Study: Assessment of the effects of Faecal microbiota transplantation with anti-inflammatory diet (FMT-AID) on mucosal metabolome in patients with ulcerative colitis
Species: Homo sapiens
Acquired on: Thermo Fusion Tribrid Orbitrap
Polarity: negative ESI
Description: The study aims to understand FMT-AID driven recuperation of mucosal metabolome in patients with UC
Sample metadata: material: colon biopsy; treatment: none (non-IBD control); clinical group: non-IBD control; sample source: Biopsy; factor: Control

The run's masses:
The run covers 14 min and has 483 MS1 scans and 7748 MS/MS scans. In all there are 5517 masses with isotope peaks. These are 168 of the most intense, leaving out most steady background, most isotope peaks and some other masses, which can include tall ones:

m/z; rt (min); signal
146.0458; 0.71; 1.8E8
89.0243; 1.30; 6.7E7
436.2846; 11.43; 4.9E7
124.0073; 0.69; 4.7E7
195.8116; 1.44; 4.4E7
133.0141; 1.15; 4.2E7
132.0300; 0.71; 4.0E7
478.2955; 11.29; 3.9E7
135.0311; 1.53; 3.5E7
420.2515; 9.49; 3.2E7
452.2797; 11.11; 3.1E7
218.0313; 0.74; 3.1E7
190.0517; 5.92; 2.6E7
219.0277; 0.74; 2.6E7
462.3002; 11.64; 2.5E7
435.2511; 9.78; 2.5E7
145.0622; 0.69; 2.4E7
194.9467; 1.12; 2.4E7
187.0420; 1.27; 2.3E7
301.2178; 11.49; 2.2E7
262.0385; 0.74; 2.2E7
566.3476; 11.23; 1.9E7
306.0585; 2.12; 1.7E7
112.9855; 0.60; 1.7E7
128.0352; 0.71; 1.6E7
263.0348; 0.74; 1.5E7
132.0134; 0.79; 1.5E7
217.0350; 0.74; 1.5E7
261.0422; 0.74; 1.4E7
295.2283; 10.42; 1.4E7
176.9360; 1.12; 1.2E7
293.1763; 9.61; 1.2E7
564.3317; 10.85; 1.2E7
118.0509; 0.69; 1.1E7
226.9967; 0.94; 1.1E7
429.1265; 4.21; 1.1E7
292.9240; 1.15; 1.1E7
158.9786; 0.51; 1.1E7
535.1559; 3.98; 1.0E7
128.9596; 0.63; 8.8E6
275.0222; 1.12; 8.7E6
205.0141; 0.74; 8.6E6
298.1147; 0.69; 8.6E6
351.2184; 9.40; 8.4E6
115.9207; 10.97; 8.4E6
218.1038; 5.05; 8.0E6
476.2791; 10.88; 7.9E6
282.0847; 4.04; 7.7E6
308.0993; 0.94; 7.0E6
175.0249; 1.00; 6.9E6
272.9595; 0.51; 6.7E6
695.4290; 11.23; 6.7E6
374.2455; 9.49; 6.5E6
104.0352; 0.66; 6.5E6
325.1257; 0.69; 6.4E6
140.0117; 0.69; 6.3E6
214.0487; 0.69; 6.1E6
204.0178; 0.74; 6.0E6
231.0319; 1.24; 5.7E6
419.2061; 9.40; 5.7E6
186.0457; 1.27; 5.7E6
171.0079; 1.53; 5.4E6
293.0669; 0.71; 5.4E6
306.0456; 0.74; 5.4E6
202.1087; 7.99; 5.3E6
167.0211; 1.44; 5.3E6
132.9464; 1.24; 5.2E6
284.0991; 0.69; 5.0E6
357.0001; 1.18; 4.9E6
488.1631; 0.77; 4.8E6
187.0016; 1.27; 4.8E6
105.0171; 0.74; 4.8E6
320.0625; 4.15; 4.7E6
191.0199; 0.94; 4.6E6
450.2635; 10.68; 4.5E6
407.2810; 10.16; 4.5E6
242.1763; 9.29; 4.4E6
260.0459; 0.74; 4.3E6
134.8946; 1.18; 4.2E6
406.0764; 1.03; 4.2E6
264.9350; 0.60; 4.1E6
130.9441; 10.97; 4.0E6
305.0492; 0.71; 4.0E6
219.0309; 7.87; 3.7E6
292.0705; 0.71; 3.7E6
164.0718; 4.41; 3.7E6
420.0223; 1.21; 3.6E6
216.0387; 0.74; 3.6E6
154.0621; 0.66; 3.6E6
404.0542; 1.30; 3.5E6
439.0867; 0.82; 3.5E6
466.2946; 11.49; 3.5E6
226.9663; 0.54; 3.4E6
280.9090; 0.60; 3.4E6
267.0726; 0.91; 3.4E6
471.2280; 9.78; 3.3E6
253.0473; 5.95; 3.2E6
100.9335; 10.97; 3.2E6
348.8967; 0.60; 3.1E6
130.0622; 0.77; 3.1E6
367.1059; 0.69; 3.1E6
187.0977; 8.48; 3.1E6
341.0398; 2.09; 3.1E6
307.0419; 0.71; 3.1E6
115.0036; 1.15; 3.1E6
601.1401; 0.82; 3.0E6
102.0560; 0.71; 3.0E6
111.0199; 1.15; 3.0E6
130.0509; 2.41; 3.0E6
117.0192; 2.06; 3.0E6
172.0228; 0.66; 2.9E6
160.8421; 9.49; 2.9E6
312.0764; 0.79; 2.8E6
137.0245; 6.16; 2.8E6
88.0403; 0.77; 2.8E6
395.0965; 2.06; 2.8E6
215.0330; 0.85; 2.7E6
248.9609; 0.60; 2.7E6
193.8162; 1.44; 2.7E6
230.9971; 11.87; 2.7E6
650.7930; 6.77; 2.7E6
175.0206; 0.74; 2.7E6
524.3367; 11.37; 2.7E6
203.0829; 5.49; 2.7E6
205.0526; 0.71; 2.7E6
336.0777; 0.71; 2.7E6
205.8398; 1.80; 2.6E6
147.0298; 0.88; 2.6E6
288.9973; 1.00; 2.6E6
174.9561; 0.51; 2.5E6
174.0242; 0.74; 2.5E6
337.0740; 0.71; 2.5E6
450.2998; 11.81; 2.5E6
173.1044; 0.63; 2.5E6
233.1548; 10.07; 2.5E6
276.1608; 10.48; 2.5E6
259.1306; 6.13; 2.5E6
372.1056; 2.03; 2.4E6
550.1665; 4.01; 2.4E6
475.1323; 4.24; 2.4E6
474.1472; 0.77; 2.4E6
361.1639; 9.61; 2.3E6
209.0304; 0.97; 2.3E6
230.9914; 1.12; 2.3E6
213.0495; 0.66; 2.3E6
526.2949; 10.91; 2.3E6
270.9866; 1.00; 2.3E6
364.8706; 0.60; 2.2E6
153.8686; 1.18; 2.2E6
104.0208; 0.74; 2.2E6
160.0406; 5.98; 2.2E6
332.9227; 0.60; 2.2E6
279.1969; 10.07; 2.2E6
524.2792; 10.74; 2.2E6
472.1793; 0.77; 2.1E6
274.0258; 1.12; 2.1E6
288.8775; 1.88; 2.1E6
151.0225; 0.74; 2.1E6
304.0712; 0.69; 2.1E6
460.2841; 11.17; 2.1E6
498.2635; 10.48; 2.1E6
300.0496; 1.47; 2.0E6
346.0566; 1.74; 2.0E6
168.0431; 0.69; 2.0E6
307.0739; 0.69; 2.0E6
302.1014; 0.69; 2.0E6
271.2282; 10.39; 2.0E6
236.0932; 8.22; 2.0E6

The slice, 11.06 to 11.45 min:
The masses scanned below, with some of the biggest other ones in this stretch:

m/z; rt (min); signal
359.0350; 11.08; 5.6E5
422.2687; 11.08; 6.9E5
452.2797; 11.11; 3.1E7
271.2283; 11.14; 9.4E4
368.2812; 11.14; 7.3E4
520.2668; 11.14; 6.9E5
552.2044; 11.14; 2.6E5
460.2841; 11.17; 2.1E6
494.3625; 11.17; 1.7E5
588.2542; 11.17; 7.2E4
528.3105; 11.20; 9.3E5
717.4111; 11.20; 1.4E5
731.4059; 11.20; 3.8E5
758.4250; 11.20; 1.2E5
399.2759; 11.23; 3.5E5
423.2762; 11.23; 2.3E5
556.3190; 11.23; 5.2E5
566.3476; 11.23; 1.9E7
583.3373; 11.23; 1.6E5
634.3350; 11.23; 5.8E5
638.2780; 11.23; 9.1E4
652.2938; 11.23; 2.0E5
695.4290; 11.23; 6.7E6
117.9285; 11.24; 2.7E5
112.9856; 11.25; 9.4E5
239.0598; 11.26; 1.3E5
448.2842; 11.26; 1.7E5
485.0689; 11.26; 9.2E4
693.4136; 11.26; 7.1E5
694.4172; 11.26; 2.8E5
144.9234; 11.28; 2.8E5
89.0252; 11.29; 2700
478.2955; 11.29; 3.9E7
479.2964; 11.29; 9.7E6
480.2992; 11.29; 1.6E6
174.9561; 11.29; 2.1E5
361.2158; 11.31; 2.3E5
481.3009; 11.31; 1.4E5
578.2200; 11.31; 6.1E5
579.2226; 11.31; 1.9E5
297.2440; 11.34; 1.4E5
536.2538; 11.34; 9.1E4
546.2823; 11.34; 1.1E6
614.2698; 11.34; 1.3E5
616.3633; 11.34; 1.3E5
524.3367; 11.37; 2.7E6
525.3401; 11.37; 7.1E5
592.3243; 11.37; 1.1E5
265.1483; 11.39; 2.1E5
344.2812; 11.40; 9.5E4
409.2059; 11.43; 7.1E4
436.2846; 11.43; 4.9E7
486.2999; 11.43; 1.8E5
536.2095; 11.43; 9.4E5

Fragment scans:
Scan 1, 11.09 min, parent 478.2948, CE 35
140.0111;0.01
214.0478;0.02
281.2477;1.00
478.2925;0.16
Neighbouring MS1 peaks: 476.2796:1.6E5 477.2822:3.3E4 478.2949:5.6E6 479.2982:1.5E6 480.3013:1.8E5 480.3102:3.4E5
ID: Tentatively the lipid LPE 18:1 (C23H46NO7P, [M-H]-). Confidence 0.56.
Peaks: 478.2925 = precursor; 281.2477 = C18H33O2- (C5H12NO5P lost)

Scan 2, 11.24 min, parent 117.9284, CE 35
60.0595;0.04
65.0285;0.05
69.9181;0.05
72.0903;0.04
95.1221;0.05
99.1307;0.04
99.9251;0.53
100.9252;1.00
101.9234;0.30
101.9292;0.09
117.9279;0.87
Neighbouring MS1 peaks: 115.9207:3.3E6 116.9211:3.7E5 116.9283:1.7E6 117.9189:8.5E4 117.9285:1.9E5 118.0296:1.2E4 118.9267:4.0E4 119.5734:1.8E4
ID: Reads as inorganic or metal-containing ion. A better scan would help confirm this. Confidence 0.78.

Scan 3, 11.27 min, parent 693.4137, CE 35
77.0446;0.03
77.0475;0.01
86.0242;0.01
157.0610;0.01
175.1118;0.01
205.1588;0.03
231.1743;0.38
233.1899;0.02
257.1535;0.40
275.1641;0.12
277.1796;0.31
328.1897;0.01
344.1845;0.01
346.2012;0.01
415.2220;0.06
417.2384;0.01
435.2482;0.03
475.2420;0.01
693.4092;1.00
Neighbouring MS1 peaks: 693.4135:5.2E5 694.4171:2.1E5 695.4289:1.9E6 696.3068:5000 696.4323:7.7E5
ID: Likely formula C40H58N2O8 ([M-H]-, ion C40H57N2O8-). Confidence 0.97.
Peaks: 693.4092 = precursor; 435.2482 = C23H35N2O6-; 415.2220 = C23H31N2O5-; 277.1796 = C17H25O3-; 275.1641 = C17H23O3-; 257.1535 = C17H21O2-; 233.1899 = C16H25O-; 231.1743 = C16H23O-; 205.1588 = C14H21O-
Chance of each structure for C40H58N2O8 [M-H]-: 22% CC(C)(C)c1cc(C=CC(=O)OCCNC(=O)C(=O)NCCOC(=O)CCc2cc(C(C)(C)C)c(O)c(C(C)(C)C)c2)cc(C(C)(C)C)c1O (in silico); 78% none of these

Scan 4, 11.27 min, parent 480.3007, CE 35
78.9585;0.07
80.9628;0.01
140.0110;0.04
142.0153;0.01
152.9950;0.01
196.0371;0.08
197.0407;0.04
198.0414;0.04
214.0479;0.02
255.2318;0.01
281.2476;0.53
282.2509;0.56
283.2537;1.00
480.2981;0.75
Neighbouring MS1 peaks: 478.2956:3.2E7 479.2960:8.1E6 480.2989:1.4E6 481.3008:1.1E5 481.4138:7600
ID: Tentatively the lipid LPE 18:1 (C23H46NO7P, [M-H]-). What was isolated is the M+2 isotope of that ion. Confidence 0.52.

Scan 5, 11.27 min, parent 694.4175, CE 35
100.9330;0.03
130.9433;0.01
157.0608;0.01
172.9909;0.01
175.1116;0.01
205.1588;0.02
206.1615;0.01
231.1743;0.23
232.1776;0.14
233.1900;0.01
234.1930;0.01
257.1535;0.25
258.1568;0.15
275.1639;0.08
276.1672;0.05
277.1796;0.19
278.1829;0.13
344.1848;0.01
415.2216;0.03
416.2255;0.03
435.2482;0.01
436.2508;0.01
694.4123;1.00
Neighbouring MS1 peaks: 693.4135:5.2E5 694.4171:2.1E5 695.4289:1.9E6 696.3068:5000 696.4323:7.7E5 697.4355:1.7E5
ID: Likely formula C40H58N2O8 ([M-H]-, ion C40H57N2O8-). What was isolated is the M+1 isotope of that ion. Confidence 0.88.

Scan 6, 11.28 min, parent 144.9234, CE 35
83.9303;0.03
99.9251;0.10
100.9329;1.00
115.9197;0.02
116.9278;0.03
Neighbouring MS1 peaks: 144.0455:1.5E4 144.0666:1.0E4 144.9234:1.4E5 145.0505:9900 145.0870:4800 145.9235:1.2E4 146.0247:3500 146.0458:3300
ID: Reads as inorganic or metal-containing ion. Confidence 0.80.

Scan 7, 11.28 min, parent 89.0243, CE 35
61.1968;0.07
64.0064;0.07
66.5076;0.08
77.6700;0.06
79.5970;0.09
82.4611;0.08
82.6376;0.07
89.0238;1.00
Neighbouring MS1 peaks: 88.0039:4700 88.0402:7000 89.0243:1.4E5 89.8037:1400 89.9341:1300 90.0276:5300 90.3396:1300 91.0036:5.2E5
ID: Tentative composition C3H5O3-. A better scan would help confirm this.

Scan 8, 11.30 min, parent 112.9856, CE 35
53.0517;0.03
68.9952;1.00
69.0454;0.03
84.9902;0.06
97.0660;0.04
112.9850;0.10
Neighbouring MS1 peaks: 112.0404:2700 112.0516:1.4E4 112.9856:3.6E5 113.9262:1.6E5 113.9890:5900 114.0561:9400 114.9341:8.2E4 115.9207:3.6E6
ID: Tentatively Trifluoroacetic acid, O=C(O)C(F)(F)F (C2HF3O2, [M-H]-). Confidence 0.60.
Peaks: 112.9850 = precursor; 84.9902 = CF3O- (CO lost); 68.9952 = CF3- (CO2 lost)
Chance of each structure for C2HF3O2 [M-H]-: 60% Trifluoroacetic acid, O=C(O)C(F)(F)F; 9% 2,2-difluoro-2-hydroxyacetyl fluoride, O=C(F)C(O)(F)F; 31% none of these

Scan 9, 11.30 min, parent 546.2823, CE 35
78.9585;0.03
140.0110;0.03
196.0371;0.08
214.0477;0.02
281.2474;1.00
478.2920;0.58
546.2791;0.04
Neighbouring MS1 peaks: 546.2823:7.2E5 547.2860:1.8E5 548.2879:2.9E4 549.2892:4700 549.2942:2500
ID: Tentatively the lipid LPE 18:1 (C23H46NO7P, [M-H+HCOONa]-). This ion alone may not settle the call. Confidence 0.52.
Peaks: 546.2791 = precursor; 478.2920 = C23H45NO7P- (CHNaO2 lost); 281.2474 = C18H33O2-

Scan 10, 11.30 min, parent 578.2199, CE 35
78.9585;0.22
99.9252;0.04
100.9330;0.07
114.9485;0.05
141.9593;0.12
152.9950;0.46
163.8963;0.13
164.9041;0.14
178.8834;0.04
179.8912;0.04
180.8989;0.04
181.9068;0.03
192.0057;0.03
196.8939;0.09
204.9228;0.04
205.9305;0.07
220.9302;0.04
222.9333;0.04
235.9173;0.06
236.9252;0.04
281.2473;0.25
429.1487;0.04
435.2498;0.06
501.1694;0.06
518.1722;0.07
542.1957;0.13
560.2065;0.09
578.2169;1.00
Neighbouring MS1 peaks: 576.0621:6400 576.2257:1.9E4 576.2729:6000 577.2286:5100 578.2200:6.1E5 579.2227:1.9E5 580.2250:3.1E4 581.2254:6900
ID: Neutral losses: H2O to 560.2065, 2 H2O to 542.1957. No formula scored well. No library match.

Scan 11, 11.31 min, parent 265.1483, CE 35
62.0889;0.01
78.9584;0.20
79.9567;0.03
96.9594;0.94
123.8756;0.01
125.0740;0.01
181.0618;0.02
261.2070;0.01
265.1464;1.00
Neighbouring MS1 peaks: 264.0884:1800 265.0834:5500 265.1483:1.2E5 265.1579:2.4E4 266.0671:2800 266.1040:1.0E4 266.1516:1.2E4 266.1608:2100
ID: Likely Dodecyl sulfate, CCCCCCCCCCCCOS(=O)(=O)O or a close isomer (C12H26O4S, [M-H]-). Confidence 0.81.
Peaks: 265.1464 = precursor; 96.9594 = HO4S- (C12H24 lost)

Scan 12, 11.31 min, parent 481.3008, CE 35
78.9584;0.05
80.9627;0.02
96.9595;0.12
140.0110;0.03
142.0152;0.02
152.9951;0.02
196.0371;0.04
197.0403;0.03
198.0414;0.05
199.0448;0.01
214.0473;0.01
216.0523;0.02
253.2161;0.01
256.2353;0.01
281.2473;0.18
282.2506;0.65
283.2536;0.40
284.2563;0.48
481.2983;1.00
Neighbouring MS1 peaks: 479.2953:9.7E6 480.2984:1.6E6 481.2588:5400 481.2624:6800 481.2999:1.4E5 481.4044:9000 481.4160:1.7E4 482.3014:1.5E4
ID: Likely formula C27H46O5S ([M-H]-, ion C27H45O5S-).

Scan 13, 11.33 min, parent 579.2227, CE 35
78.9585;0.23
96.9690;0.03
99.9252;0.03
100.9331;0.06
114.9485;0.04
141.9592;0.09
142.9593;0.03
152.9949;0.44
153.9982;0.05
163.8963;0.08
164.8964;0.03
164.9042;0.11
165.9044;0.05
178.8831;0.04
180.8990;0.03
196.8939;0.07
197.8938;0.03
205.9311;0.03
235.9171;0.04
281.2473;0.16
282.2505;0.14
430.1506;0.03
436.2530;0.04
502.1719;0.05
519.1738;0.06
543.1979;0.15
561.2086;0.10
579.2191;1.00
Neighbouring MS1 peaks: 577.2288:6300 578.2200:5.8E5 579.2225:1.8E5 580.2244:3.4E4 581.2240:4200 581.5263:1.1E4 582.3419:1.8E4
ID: Neutral losses: H2O to 561.2086, 2 H2O to 543.1979. No formula scored well. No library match.

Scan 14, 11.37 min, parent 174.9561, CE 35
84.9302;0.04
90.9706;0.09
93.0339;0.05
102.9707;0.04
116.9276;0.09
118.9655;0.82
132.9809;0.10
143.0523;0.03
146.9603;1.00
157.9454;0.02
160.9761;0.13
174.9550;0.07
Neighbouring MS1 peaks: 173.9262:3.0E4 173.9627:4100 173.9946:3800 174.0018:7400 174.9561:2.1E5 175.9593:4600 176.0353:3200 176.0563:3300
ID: Likely calcium adduct ion: CaC3H3O6-. Confidence 0.89.

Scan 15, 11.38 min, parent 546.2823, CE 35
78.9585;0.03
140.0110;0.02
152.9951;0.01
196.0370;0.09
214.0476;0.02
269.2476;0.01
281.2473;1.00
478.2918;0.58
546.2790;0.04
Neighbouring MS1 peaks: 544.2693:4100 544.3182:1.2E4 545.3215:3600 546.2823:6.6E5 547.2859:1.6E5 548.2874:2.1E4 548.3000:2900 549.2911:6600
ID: Tentatively the lipid LPE 18:1 (C23H46NO7P, [M-H+HCOONa]-). This ion alone may not settle the call. Confidence 0.52.
Peaks: 546.2790 = precursor; 478.2918 = C23H45NO7P- (CHNaO2 lost); 281.2473 = C18H33O2-

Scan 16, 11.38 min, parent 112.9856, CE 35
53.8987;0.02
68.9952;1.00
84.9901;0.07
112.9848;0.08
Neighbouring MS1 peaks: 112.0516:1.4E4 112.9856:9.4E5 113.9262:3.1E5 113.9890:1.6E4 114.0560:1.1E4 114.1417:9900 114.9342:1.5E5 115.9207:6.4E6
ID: Tentatively Trifluoroacetic acid, O=C(O)C(F)(F)F (C2HF3O2, [M-H]-). Confidence 0.60.
Peaks: 112.9848 = precursor; 84.9901 = CF3O- (CO lost); 68.9952 = CF3- (CO2 lost)
Chance of each structure for C2HF3O2 [M-H]-: 60% Trifluoroacetic acid, O=C(O)C(F)(F)F; 10% 2,2-difluoro-2-hydroxyacetyl fluoride, O=C(F)C(O)(F)F; 30% none of these

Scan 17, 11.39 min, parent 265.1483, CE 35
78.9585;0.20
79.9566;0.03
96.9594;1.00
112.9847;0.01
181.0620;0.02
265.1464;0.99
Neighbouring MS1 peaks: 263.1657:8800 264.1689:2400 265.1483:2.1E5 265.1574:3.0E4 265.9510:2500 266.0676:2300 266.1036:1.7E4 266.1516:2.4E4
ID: Likely Dodecyl sulfate, CCCCCCCCCCCCOS(=O)(=O)O or a close isomer (C12H26O4S, [M-H]-). Confidence 0.90. Class: Organic sulfuric acids and derivatives.
Peaks: 265.1464 = precursor; 96.9594 = HO4S- (C12H24 lost)

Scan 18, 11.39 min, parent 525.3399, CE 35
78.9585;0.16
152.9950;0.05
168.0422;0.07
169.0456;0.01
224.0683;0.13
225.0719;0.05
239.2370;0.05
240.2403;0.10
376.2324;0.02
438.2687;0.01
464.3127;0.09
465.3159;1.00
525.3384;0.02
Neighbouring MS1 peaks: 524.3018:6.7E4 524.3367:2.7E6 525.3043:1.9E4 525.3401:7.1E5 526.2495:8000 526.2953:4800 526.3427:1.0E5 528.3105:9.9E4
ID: The ion is C25H51NO8P-. What was isolated is the M+1 isotope of that ion.

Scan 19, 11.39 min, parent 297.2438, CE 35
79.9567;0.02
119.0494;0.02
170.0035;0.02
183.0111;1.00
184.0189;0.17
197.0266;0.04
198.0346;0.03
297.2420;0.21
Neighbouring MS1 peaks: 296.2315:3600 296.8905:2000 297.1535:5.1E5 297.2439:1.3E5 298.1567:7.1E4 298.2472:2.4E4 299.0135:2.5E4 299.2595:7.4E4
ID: Likely formula C18H34O3 ([M-H]-, ion C18H33O3-). The spectrum may be mixed.

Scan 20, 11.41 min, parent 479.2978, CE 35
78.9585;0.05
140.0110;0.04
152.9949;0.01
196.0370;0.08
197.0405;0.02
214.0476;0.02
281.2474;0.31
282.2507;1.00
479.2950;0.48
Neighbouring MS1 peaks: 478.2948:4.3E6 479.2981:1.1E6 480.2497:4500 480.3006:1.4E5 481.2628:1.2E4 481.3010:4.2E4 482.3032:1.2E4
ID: The ion is C23H45NO7P-. What was isolated is the M+1 isotope of that ion.

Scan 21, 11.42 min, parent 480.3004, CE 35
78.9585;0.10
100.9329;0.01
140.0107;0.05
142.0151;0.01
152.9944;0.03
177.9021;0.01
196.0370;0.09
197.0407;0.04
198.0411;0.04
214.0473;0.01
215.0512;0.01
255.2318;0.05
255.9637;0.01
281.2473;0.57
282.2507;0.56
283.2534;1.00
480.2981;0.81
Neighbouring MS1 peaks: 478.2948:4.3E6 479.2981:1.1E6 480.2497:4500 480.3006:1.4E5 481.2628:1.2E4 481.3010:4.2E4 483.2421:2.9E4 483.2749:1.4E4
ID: Tentatively the lipid LPE 18:1 (C23H46NO7P, [M-H]-). What was isolated is the M+2 isotope of that ion. Confidence 0.51.

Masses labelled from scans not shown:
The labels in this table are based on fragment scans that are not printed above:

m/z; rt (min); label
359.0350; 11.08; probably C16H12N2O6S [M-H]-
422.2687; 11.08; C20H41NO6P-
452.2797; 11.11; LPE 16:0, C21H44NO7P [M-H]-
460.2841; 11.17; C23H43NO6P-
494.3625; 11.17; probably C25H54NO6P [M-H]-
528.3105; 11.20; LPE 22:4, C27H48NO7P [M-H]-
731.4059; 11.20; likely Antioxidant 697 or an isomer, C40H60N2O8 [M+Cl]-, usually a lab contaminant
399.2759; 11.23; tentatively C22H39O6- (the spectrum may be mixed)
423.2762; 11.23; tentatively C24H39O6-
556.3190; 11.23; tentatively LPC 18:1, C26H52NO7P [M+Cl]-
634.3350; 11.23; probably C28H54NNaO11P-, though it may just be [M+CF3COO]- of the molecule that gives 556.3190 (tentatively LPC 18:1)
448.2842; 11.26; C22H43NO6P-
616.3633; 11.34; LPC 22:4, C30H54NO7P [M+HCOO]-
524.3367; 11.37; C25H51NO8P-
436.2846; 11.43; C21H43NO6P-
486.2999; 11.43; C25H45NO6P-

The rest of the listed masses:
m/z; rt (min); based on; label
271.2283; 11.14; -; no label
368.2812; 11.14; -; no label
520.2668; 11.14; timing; probably [M-H+HCOONa]- of the molecule that gives 452.2797 (LPE 16:0)
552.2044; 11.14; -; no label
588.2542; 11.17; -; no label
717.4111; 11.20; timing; probably [M+Na-2H]- of the molecule that gives 731.4059 (likely Antioxidant 697 or an isomer), usually a lab contaminant
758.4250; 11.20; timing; probably [M+NO3]- of the molecule that gives 731.4059 (likely Antioxidant 697 or an isomer), usually a lab contaminant
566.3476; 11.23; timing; probably [M+HCOO]- of the molecule that gives 556.3190 (tentatively LPC 18:1)
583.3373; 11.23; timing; probably [M+NO3]- of the molecule that gives 556.3190 (tentatively LPC 18:1)
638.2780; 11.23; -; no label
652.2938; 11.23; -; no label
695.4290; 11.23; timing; probably [M-H]- of the molecule that gives 731.4059 (likely Antioxidant 697 or an isomer), usually a lab contaminant
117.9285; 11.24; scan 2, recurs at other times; probably an inorganic or metal-containing ion (perhaps background, or a peak's tail)
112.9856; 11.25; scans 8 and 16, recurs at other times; tentatively Trifluoroacetic acid, C2HF3O2 [M-H]-, usually a lab contaminant (perhaps background, or a peak's tail)
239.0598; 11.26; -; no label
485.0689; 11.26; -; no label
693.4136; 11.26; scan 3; probably C40H58N2O8 [M-H]-
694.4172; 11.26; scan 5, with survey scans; probably an isotope peak of 693.4136
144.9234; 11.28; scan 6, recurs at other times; probably an inorganic or metal-containing ion (perhaps background, or a peak's tail)
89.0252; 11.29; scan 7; tentatively C3H5O3-
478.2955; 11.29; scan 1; tentatively LPE 18:1, C23H46NO7P [M-H]-
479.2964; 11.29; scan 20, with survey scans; probably an isotope peak of 478.2955
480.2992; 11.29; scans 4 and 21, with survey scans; probably an isotope peak of 478.2955
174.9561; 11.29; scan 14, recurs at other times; probably a calcium adduct ion (perhaps background, or a peak's tail)
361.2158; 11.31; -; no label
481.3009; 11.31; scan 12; probably C27H46O5S [M-H]-
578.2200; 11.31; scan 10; no label
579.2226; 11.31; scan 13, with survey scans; probably an isotope peak of 578.2200
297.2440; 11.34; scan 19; probably C18H34O3 [M-H]- (the spectrum may be mixed)
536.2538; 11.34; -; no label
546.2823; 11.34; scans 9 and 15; tentatively LPE 18:1, C23H46NO7P [M-H+HCOONa]-
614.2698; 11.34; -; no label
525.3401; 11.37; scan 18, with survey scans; probably an isotope peak of 524.3367
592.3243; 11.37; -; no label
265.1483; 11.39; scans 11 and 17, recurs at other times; likely Dodecyl sulfate or an isomer, C12H26O4S [M-H]-, usually a lab contaminant (perhaps background, or a peak's tail)
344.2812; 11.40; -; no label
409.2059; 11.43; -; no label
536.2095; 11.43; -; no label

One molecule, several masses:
- At 11.11 min, 2 masses probably come from one molecule, LPE 16:0 (C21H44NO7P): 452.2797 [M-H]- and 520.2668 [M-H+HCOONa]-.
- At 11.20 min, 4 masses probably come from one molecule, likely Antioxidant 697 or an isomer (C40H60N2O8), usually a lab contaminant: 731.4059 [M+Cl]-, 695.4290 [M-H]-, 758.4250 [M+NO3]- and 717.4111 [M+Na-2H]-.
- At 11.23 min, 3 masses probably come from one molecule, tentatively LPC 18:1 (C26H52NO7P): 556.3190 [M+Cl]-, 566.3476 [M+HCOO]- and 583.3373 [M+NO3]-.